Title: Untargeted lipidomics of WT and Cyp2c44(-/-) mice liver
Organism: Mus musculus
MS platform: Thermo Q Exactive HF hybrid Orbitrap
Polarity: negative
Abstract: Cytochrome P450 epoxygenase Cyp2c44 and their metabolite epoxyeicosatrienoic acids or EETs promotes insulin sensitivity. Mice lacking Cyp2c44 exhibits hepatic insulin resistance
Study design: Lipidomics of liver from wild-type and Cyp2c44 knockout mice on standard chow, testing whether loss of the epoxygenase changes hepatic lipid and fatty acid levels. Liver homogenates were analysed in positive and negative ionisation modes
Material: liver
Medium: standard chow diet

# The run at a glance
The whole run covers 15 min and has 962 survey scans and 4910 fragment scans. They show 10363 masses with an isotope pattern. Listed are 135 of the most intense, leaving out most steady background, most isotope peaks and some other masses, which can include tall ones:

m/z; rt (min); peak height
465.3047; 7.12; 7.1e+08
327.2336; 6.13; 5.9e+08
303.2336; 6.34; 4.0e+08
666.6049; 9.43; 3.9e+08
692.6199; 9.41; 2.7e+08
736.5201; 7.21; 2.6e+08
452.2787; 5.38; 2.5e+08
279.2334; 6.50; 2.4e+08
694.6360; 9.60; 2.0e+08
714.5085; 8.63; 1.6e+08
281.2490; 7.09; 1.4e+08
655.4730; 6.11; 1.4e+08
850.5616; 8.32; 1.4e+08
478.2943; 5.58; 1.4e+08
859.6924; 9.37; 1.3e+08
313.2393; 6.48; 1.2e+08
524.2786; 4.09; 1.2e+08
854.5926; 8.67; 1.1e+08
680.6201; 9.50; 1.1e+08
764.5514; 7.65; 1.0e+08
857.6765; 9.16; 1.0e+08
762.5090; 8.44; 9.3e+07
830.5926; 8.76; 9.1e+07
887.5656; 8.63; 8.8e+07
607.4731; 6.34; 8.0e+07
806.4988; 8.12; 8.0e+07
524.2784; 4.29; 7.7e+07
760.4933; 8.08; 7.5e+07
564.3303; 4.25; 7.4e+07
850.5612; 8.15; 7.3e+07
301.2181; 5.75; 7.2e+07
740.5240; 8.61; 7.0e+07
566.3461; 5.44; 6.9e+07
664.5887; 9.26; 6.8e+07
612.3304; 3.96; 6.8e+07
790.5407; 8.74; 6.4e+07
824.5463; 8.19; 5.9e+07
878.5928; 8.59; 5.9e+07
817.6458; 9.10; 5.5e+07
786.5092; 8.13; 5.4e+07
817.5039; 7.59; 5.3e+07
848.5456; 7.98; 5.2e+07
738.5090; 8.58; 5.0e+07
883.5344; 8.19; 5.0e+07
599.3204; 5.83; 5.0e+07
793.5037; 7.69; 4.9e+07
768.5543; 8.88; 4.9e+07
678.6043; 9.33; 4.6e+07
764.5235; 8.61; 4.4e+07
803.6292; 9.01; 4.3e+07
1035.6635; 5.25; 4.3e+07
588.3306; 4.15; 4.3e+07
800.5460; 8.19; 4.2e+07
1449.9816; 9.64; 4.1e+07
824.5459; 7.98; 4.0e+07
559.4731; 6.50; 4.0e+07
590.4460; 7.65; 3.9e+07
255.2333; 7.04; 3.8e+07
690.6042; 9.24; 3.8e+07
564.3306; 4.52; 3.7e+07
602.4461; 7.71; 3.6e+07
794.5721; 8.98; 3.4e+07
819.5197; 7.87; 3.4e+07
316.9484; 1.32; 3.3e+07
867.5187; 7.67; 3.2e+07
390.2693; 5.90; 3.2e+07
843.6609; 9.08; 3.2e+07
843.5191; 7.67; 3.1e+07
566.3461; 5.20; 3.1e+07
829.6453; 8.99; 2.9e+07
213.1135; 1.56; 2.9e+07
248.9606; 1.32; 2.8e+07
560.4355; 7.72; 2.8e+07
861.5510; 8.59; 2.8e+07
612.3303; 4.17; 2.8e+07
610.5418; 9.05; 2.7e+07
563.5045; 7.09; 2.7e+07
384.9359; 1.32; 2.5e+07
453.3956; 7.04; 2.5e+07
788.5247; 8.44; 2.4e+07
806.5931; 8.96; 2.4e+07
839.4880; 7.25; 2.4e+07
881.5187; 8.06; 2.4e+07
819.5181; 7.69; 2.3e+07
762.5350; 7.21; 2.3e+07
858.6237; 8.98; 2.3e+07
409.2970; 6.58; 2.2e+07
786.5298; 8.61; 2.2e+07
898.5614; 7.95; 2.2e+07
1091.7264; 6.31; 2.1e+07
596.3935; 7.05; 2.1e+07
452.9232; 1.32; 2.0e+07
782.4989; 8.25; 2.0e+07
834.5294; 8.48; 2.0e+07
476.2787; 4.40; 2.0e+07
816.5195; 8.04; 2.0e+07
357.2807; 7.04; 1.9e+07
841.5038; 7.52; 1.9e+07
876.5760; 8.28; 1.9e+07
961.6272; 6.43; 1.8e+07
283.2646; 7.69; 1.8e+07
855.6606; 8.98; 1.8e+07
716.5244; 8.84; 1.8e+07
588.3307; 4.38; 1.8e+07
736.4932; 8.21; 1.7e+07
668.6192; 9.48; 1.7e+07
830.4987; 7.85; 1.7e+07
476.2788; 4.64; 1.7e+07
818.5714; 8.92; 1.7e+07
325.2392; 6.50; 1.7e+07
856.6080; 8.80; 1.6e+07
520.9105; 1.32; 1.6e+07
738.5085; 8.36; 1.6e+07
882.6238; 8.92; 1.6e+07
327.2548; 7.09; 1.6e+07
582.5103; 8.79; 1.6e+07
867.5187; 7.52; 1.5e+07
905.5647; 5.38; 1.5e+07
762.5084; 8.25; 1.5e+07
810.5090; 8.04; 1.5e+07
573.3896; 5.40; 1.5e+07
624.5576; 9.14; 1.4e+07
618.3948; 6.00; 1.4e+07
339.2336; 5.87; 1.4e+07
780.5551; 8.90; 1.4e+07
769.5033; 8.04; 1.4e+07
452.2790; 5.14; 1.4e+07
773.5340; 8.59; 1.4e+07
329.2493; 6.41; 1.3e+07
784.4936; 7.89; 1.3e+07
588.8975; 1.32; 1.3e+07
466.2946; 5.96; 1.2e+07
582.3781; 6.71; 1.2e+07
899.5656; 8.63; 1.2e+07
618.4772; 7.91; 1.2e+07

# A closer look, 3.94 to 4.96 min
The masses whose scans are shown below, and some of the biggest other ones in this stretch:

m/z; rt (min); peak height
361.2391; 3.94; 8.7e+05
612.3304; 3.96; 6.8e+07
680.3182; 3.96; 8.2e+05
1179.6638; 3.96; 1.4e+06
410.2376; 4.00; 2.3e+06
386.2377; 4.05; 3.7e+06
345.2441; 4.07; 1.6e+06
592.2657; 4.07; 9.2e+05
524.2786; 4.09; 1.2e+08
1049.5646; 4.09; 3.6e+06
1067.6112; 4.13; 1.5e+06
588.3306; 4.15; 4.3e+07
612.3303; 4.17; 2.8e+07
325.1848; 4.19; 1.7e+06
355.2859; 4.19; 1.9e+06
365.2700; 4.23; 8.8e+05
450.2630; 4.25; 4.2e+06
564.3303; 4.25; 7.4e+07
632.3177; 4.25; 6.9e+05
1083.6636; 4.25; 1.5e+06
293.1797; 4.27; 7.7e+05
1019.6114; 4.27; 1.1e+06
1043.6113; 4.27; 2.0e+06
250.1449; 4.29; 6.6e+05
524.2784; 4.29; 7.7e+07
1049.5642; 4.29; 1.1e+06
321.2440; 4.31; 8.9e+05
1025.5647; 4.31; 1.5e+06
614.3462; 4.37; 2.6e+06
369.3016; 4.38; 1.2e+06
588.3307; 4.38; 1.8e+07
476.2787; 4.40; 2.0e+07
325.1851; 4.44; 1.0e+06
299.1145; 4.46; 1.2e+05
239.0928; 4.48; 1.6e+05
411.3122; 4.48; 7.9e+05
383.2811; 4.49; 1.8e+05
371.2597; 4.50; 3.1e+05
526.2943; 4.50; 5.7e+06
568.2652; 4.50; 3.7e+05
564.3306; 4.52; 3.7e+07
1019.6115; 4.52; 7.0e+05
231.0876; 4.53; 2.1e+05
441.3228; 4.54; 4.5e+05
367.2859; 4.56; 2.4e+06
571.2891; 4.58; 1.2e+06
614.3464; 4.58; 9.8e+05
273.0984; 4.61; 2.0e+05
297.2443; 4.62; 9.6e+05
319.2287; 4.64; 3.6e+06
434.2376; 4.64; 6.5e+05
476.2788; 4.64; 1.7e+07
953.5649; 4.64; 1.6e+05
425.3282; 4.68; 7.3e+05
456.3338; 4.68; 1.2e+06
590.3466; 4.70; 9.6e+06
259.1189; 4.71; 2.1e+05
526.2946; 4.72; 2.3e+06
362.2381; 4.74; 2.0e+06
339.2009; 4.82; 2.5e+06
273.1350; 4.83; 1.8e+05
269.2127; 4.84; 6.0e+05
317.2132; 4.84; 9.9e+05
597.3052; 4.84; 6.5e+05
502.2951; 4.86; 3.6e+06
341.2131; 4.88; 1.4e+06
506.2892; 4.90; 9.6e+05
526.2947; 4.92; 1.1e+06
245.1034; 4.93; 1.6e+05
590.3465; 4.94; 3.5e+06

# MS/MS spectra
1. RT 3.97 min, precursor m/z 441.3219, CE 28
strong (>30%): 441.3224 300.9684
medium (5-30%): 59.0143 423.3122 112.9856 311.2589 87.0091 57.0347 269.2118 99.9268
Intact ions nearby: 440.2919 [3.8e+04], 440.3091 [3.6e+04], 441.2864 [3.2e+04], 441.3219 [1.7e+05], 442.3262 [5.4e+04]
Ion formula probably C25H45O6-. A better scan would help confirm this.
Annotated peaks: m/z 57.0347 C3H5O- | m/z 59.0143 C2H3O2- | m/z 87.0091 C3H3O3- | m/z 269.2118 C16H29O3- (C9H16O3 lost) | m/z 311.2589 C19H35O3- (C6H10O3 lost) | m/z 423.3122 C25H43O5- (H2O lost) | m/z 441.3224 precursor

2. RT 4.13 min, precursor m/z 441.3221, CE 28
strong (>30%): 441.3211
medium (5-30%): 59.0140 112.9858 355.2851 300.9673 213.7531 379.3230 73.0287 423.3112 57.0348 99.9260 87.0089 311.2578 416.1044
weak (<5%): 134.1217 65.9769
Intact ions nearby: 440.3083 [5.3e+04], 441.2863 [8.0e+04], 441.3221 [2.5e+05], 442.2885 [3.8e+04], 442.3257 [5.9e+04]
Composition C25H45O6-; not identified further. A better scan would help confirm this.
Annotated peaks: m/z 57.0348 C3H5O- | m/z 59.0140 C2H3O2- | m/z 73.0287 C3H5O2- | m/z 87.0089 C3H3O3- | m/z 355.2851 C21H39O4- (C4H6O2 lost) | m/z 379.3230 C24H43O3- (CH2O3 lost) | m/z 423.3112 C25H43O5- (H2O lost) | m/z 441.3211 precursor

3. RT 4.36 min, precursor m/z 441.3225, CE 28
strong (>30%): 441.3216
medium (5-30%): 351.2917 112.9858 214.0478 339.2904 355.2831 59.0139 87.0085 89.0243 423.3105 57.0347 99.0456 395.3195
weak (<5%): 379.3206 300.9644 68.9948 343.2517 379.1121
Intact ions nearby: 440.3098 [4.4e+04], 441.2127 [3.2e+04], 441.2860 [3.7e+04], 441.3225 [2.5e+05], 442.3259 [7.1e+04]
Composition C25H45O6-; not identified further. A better scan would help confirm this.
Annotated peaks: m/z 57.0347 C3H5O- | m/z 59.0139 C2H3O2- | m/z 87.0085 C3H3O3- | m/z 89.0243 C3H5O3- | m/z 99.0456 C5H7O2- | m/z 339.2904 C21H39O3- (C4H6O3 lost) | m/z 351.2917 C22H39O3- (C3H6O3 lost) | m/z 423.3105 C25H43O5- (H2O lost) | m/z 441.3216 precursor

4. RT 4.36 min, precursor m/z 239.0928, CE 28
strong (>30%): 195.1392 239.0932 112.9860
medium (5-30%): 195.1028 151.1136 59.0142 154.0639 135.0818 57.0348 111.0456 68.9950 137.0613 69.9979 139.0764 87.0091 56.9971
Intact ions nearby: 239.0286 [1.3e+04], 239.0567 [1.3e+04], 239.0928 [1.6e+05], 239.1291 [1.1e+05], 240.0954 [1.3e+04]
Composition C12H15O5-; not identified further.

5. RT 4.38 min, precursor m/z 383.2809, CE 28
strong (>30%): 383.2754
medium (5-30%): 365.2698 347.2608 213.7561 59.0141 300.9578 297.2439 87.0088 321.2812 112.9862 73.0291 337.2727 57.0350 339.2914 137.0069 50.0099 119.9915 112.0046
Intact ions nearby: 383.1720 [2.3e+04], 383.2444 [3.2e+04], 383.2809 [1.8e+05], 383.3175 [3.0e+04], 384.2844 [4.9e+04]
Losses from the precursor: H2O to 365.2698, 2 H2O to 347.2608, CO2 to 339.2914. Low-mass fragments fit 112.0046 C4H2NO3-, 87.0088 C3H3O3-, 73.0291 C3H5O2-, 59.0141 C2H3O2-, 57.0350 C3H5O-. No formula scored well. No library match.

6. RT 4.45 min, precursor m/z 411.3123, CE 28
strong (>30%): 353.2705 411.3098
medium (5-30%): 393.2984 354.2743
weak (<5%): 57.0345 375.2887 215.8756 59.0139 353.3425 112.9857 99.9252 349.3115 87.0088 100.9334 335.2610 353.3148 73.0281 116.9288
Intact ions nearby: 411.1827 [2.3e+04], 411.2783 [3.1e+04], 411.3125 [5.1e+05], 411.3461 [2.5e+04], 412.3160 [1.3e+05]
Composition C24H43O5-; not identified further. A better scan would help confirm this.
Annotated peaks: m/z 353.2705 C21H37O4- (C3H6O lost) | m/z 411.3098 precursor

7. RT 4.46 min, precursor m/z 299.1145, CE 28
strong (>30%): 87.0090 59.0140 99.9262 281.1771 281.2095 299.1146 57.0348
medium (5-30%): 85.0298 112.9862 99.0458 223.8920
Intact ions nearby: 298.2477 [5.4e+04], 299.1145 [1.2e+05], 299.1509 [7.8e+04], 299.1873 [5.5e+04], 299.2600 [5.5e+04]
Ion formula probably C14H19O7-. This ion alone may not settle the call. The spectrum may be mixed.
Annotated peaks: m/z 57.0348 C3H5O- | m/z 59.0140 C2H3O2- | m/z 85.0298 C4H5O2- | m/z 87.0090 C3H3O3- | m/z 99.0458 C5H7O2- | m/z 299.1146 precursor

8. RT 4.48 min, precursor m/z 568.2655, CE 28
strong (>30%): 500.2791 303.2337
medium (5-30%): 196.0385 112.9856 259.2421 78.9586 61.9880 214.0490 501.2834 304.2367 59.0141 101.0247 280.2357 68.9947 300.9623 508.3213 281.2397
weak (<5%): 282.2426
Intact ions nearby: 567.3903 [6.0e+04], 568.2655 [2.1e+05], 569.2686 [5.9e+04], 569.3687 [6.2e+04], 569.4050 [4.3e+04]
Low-mass fragments fit 101.0247 C4H5O3-, 59.0141 C2H3O2-. No formula scored well. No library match.

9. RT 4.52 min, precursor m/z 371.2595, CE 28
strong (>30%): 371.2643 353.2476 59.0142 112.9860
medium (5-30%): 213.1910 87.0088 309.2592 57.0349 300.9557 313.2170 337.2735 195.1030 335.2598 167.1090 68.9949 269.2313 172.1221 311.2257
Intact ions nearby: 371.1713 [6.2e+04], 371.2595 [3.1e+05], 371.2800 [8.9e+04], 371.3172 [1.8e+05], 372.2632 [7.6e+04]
Composition C24H35O3-; not identified further. The spectrum may be mixed.

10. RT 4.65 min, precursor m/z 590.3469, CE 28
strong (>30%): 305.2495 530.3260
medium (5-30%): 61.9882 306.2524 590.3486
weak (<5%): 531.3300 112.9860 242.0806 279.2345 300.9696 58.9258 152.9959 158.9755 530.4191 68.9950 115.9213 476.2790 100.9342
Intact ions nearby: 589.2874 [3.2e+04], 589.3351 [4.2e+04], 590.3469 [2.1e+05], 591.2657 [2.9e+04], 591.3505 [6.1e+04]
Lipid: LPC 20:3 (C28H52NO7P, [M+HCOO]-). Double-bond position and branching are not determined.
Annotated peaks: m/z 305.2495 C20H33O2- | m/z 530.3260 C27H49NO7P- (C2H4O2 lost) | m/z 590.3486 precursor

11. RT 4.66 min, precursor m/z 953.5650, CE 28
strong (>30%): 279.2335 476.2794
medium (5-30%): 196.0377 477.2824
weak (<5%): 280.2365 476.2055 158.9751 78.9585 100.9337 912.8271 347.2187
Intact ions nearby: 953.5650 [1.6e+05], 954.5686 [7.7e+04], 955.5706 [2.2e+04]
Ion formula probably C46H87N2O14P2-. Class: Glycerophospholipids.
Annotated peaks: m/z 196.0377 C5H11NO5P- | m/z 279.2335 C18H31O2- | m/z 476.2055 C21H35NO9P-

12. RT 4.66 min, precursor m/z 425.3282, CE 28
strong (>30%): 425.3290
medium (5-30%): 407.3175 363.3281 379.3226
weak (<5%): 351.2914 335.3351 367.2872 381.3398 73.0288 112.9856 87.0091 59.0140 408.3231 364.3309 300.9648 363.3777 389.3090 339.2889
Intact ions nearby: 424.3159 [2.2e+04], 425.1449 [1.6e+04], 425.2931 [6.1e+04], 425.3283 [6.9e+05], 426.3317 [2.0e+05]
Composition C25H45O5-; not identified further.
Annotated peaks: m/z 59.0140 C2H3O2- | m/z 73.0288 C3H5O2- | m/z 87.0091 C3H3O3- | m/z 351.2914 C22H39O3- (C3H6O2 lost) | m/z 363.3281 C24H43O2- (CH2O3 lost) | m/z 367.2872 C22H39O4- (C3H6O lost) | m/z 379.3226 C24H43O3- (CH2O2 lost) | m/z 407.3175 C25H43O4- (H2O lost) | m/z 425.3290 precursor

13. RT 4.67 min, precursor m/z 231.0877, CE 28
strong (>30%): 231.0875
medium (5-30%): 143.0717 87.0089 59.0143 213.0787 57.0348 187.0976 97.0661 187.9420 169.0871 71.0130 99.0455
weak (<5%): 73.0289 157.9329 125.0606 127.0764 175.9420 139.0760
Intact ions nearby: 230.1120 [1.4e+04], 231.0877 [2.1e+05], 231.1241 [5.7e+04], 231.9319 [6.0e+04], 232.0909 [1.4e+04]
Composition C10H15O6-; not identified further.
Annotated peaks: m/z 57.0348 C3H5O- (C7H10O5 lost) | m/z 59.0143 C2H3O2- (C8H12O4 lost) | m/z 71.0130 C3H3O2- (C7H12O4 lost) | m/z 73.0289 C3H5O2- (C7H10O4 lost) | m/z 87.0089 C3H3O3- (C7H12O3 lost) | m/z 97.0661 C6H9O- (C4H6O5 lost) | m/z 99.0455 C5H7O2- (C5H8O4 lost) | m/z 125.0606 C7H9O2- (C3H6O4 lost) | m/z 127.0764 C7H11O2- (C3H4O4 lost) | m/z 139.0760 C8H11O2- (C2H4O4 lost) | m/z 143.0717 C7H11O3- (C3H4O3 lost) | m/z 169.0871 C9H13O3- (CH2O3 lost) | m/z 187.0976 C9H15O4- (CO2 lost) | m/z 231.0875 precursor

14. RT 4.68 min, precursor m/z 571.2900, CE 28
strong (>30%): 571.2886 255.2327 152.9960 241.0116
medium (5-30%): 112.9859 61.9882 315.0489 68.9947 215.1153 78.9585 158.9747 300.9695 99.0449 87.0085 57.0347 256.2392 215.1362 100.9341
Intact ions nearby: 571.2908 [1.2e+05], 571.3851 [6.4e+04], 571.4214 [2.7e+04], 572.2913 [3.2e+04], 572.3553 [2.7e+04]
Composition C25H48O12P-; not identified further. Class: Glycerophospholipids.
Annotated peaks: m/z 57.0347 C3H5O- | m/z 78.9585 O3P- | m/z 87.0085 C3H3O3- | m/z 99.0449 C5H7O2- | m/z 152.9960 C3H6O5P- | m/z 241.0116 C6H10O8P- | m/z 255.2327 C16H31O2- | m/z 315.0489 C9H16O10P- | m/z 571.2886 precursor

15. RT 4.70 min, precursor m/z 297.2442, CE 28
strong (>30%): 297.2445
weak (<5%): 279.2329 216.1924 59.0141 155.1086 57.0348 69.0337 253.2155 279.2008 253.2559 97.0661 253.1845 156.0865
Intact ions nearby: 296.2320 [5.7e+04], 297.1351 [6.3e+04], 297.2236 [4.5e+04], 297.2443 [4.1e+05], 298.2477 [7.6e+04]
Composition C18H33O3-; not identified further.
Annotated peaks: m/z 57.0348 C3H5O- | m/z 59.0141 C2H3O2- | m/z 69.0337 C4H5O- | m/z 97.0661 C6H9O- | m/z 155.1086 C9H15O2- (C9H18O lost) | m/z 279.2329 C18H31O2- (H2O lost) | m/z 297.2445 precursor

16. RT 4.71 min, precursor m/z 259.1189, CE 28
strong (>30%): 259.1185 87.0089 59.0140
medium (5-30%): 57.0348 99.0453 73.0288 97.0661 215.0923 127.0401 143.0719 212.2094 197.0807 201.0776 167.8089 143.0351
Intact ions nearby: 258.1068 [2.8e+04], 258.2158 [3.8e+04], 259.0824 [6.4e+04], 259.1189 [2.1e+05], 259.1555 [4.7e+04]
Composition C12H19O6-; not identified further.
Annotated peaks: m/z 57.0348 C3H5O- | m/z 59.0140 C2H3O2- | m/z 73.0288 C3H5O2- (C9H14O4 lost) | m/z 87.0089 C3H3O3- (C9H16O3 lost) | m/z 97.0661 C6H9O- (C6H10O5 lost) | m/z 99.0453 C5H7O2- (C7H12O4 lost) | m/z 127.0401 C6H7O3- (C6H12O3 lost) | m/z 143.0351 C6H7O4- (C6H12O2 lost) | m/z 143.0719 C7H11O3- (C5H8O3 lost) | m/z 201.0776 C9H13O5- (C3H6O lost) | m/z 215.0923 C10H15O5- (C2H4O lost) | m/z 259.1185 precursor

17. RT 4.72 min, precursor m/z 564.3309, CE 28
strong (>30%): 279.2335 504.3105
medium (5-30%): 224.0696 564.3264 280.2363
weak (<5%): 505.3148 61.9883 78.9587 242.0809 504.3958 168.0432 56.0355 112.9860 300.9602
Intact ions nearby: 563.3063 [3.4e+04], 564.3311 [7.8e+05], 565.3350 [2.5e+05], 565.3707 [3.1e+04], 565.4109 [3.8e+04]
Fragments are those of a lysophosphatidylcholine. Mass fits LPC 18:2, C26H50NO7P, as [M+HCOO]-. Double-bond position and branching are not determined.
Annotated peaks: m/z 224.0696 C7H15NO5P- | m/z 279.2335 C18H31O2- | m/z 504.3105 C25H47NO7P- (C2H4O2 lost) | m/z 564.3264 precursor

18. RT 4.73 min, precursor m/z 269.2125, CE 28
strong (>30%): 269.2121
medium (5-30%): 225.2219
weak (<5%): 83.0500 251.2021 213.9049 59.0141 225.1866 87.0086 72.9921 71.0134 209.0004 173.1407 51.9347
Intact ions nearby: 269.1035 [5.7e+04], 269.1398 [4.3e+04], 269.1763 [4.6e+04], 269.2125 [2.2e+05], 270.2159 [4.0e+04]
Composition C16H29O3-; not identified further.
Annotated peaks: m/z 59.0141 C2H3O2- | m/z 71.0134 C3H3O2- (C13H26O lost) | m/z 83.0500 C5H7O- (C11H22O2 lost) | m/z 87.0086 C3H3O3- (C13H26 lost) | m/z 225.1866 C14H25O2- (C2H4O lost) | m/z 225.2219 C15H29O- (CO2 lost) | m/z 251.2021 C16H27O2- (H2O lost) | m/z 269.2121 precursor

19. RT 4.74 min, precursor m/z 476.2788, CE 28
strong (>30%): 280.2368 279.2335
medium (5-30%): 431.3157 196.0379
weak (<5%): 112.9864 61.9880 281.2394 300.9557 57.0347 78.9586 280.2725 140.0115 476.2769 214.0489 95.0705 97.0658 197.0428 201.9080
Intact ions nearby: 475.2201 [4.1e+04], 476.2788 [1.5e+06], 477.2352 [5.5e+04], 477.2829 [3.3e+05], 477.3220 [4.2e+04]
lysophosphatidylethanolamine; LPE 18:2; C23H44NO7P; [M-H]-.
Annotated peaks: m/z 196.0379 C5H11NO5P- | m/z 279.2335 C18H31O2- (C5H12NO5P lost) | m/z 476.2769 precursor

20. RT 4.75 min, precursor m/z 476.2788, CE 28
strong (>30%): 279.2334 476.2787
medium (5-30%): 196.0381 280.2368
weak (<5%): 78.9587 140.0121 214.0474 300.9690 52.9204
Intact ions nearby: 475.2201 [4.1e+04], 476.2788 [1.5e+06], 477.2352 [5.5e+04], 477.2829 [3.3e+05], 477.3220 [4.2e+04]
[M-H]- of LPE 18:2, C23H44NO7P (rule-based lipid annotation).
Annotated peaks: m/z 78.9587 O3P- | m/z 196.0381 C5H11NO5P- | m/z 279.2334 C18H31O2- (C5H12NO5P lost) | m/z 476.2787 precursor

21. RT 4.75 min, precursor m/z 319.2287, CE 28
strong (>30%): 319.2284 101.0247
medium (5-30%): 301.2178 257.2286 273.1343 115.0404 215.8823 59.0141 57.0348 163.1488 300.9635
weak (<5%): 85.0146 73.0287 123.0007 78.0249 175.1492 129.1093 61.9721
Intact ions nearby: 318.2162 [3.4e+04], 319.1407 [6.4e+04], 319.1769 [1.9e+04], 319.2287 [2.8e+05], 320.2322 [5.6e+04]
Composition C20H31O3-; not identified further.
Annotated peaks: m/z 57.0348 C3H5O- | m/z 59.0141 C2H3O2- | m/z 73.0287 C3H5O2- | m/z 101.0247 C4H5O3- | m/z 115.0404 C5H7O3- | m/z 163.1488 C12H19- (C8H12O3 lost) | m/z 175.1492 C13H19- (C7H12O3 lost) | m/z 257.2286 C19H29- (CH2O3 lost) | m/z 301.2178 C20H29O2- (H2O lost) | m/z 319.2284 precursor

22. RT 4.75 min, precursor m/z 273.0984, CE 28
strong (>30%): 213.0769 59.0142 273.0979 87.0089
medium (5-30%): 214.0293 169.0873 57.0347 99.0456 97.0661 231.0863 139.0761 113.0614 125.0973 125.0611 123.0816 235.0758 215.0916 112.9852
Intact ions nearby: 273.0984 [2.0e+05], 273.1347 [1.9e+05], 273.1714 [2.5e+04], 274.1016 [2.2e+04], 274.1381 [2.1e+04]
Composition C12H17O7-; not identified further.
Annotated peaks: m/z 57.0347 C3H5O- | m/z 59.0142 C2H3O2- | m/z 87.0089 C3H3O3- (C9H14O4 lost) | m/z 97.0661 C6H9O- (C6H8O6 lost) | m/z 99.0456 C5H7O2- (C7H10O5 lost) | m/z 113.0614 C6H9O2- (C6H8O5 lost) | m/z 123.0816 C8H11O- (C4H6O6 lost) | m/z 125.0611 C7H9O2- (C5H8O5 lost) | m/z 125.0973 C8H13O- (C4H4O6 lost) | m/z 139.0761 C8H11O2- (C4H6O5 lost) | m/z 169.0873 C9H13O3- (C3H4O4 lost) | m/z 213.0769 C10H13O5- (C2H4O2 lost) | m/z 273.0979 precursor

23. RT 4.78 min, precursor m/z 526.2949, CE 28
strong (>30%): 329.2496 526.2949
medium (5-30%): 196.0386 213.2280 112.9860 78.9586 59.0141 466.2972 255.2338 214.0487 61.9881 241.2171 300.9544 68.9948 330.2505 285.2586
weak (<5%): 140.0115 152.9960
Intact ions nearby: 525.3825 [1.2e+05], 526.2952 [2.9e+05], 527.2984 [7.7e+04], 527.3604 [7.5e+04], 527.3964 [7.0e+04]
Fragments are those of a lysophosphatidylethanolamine. Mass fits LPE 22:5, C27H46NO7P, as [M-H]-.
Annotated peaks: m/z 59.0141 C2H3O2- | m/z 78.9586 O3P- | m/z 140.0115 C2H7NO4P- | m/z 152.9960 C3H6O5P- | m/z 196.0386 C5H11NO5P- | m/z 214.0487 C5H13NO6P- | m/z 241.2171 C15H29O2- | m/z 255.2338 C16H31O2- | m/z 285.2586 C21H33- | m/z 329.2496 C22H33O2- (C5H12NO5P lost) | m/z 526.2949 precursor

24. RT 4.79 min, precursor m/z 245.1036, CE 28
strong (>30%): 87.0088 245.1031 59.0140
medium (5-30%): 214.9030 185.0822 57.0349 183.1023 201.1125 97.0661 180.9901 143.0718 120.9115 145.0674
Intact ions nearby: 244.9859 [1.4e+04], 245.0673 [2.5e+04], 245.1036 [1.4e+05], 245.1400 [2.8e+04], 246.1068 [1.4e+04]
Composition C11H17O6-; not identified further.
Annotated peaks: m/z 57.0349 C3H5O- (C8H12O5 lost) | m/z 59.0140 C2H3O2- (C9H14O4 lost) | m/z 87.0088 C3H3O3- (C8H14O3 lost) | m/z 97.0661 C6H9O- (C5H8O5 lost) | m/z 143.0718 C7H11O3- (C4H6O3 lost) | m/z 183.1023 C10H15O3- (CH2O3 lost) | m/z 185.0822 C9H13O4- (C2H4O2 lost) | m/z 245.1031 precursor

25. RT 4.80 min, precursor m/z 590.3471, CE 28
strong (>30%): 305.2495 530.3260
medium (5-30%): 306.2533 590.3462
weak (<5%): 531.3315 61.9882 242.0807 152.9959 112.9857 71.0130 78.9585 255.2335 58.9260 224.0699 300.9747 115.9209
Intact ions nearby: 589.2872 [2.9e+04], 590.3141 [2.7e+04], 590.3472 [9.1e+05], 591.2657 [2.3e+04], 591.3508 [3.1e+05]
Level 3: LPC 20:3 | C28H52NO7P | [M+HCOO]-.
Annotated peaks: m/z 305.2495 C20H33O2- | m/z 530.3260 C27H49NO7P- (C2H4O2 lost) | m/z 590.3462 precursor

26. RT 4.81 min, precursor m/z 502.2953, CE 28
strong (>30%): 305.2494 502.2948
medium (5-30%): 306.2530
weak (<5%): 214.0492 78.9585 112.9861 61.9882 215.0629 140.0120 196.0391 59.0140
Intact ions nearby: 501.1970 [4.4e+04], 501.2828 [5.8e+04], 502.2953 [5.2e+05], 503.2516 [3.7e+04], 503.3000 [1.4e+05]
[M-H]- of LPE 20:3, C25H46NO7P (rule-based lipid annotation).
Annotated peaks: m/z 305.2494 C20H33O2- (C5H12NO5P lost) | m/z 502.2948 precursor

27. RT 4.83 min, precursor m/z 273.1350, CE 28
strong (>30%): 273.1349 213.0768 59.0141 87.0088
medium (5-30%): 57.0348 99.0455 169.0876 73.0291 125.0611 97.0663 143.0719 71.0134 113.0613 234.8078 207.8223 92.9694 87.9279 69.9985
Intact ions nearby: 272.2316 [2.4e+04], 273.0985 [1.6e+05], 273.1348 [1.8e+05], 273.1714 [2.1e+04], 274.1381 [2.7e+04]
Composition C13H21O6-; not identified further.
Annotated peaks: m/z 57.0348 C3H5O- | m/z 59.0141 C2H3O2- | m/z 71.0134 C3H3O2- | m/z 73.0291 C3H5O2- | m/z 87.0088 C3H3O3- (C10H18O3 lost) | m/z 97.0663 C6H9O- (C7H12O5 lost) | m/z 99.0455 C5H7O2- (C8H14O4 lost) | m/z 113.0613 C6H9O2- (C7H12O4 lost) | m/z 125.0611 C7H9O2- (C6H12O4 lost) | m/z 143.0719 C7H11O3- (C6H10O3 lost) | m/z 169.0876 C9H13O3- (C4H8O3 lost) | m/z 213.0768 C10H13O5- (C3H8O lost) | m/z 273.1349 precursor

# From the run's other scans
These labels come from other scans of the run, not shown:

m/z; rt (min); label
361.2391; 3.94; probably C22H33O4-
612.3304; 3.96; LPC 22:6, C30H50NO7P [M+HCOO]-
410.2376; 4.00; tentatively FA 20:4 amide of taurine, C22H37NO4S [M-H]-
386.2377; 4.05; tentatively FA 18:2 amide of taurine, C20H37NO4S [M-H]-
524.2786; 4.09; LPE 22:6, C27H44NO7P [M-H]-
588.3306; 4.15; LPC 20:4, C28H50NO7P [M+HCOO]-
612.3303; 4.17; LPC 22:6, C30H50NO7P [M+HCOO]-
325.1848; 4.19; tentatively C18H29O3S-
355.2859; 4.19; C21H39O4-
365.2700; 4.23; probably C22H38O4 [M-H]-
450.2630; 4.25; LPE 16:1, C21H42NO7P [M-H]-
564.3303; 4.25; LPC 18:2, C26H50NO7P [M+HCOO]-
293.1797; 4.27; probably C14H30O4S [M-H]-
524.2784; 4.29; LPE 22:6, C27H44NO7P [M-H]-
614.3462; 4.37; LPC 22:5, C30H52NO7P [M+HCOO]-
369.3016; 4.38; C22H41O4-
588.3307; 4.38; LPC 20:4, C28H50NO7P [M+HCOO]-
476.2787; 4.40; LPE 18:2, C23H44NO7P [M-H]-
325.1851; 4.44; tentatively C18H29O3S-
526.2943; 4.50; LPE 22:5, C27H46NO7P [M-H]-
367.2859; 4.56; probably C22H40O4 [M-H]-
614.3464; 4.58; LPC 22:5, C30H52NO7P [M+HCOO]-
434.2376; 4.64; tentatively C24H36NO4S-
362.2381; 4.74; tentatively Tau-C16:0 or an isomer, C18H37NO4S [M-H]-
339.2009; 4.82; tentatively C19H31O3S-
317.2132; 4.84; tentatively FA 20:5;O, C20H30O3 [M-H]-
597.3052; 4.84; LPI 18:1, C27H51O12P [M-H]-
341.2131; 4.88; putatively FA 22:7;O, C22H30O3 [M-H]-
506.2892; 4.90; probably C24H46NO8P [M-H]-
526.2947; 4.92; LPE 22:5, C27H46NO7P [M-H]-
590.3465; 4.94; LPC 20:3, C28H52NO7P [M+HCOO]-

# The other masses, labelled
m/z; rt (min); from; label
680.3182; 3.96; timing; probably [M+HCOO+HCOONa]- of the molecule that gives 612.3304 (LPC 22:6)
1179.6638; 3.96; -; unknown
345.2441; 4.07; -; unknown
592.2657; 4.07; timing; probably [M-H+HCOONa]- of the molecule that gives 524.2786 (LPE 22:6)
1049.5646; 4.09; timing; probably [2M-H]- of the molecule that gives 524.2786 (LPE 22:6)
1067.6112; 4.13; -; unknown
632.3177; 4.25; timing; probably [M+HCOO+HCOONa]- of the molecule that gives 564.3303 (LPC 18:2)
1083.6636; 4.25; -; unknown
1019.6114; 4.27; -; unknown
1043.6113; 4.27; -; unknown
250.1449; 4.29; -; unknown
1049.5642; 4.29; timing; probably [2M-H]- of the molecule that gives 524.2784 (LPE 22:6)
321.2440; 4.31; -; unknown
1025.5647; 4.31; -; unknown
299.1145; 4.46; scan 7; tentatively C14H19O7- (the spectrum may be mixed)
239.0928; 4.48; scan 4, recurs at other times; probably C12H15O5- (perhaps background, or a peak's tail)
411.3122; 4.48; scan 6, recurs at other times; probably C24H43O5- (perhaps background, or a peak's tail)
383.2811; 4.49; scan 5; unknown
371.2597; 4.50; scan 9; probably C24H35O3- (the spectrum may be mixed)
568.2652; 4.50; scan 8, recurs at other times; unknown (perhaps background, or a peak's tail)
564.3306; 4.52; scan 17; LPC 18:2, C26H50NO7P [M+HCOO]-
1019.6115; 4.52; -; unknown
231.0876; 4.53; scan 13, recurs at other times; C10H15O6- (perhaps background, or a peak's tail)
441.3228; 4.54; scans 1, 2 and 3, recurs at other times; tentatively C25H45O6- (perhaps background, or a peak's tail)
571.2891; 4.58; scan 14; C25H48O12P-
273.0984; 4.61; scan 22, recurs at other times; C12H17O7- (perhaps background, or a peak's tail)
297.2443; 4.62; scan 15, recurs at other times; C18H33O3- (perhaps background, or a peak's tail)
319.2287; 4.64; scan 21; C20H31O3-
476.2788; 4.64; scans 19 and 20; LPE 18:2, C23H44NO7P [M-H]-
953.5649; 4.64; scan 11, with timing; probably [2M-H]- of the molecule that gives 476.2788 (LPE 18:2)
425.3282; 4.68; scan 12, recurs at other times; C25H45O5- (perhaps background, or a peak's tail)
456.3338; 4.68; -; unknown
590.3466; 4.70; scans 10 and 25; LPC 20:3, C28H52NO7P [M+HCOO]-
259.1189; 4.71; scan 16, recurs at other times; C12H19O6- (perhaps background, or a peak's tail)
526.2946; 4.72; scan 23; LPE 22:5, C27H46NO7P [M-H]-
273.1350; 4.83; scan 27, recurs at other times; C13H21O6- (perhaps background, or a peak's tail)
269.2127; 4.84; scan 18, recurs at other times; C16H29O3- (perhaps background, or a peak's tail)
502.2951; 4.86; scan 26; LPE 20:3, C25H46NO7P [M-H]-
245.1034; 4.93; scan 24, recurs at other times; C11H17O6- (perhaps background, or a peak's tail)

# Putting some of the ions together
- At 3.96 min, 2 masses probably come from one molecule, LPC 22:6 (C30H50NO7P): 612.3304 [M+HCOO]- and 680.3182 [M+HCOO+HCOONa]-.
- At 4.09 min, 3 masses probably come from one molecule, LPE 22:6 (C27H44NO7P): 524.2786 [M-H]-, 592.2657 [M-H+HCOONa]- and 1049.5646 [2M-H]-.
- At 4.25 min, 2 masses probably come from one molecule, LPC 18:2 (C26H50NO7P): 564.3303 [M+HCOO]- and 632.3177 [M+HCOO+HCOONa]-.
- At 4.29 min, 2 masses probably come from one molecule, LPE 22:6 (C27H44NO7P): 524.2784 [M-H]- and 1049.5642 [2M-H]-.
- At 4.64 min, 2 masses probably come from one molecule, LPE 18:2 (C23H44NO7P): 476.2788 [M-H]- and 953.5649 [2M-H]-.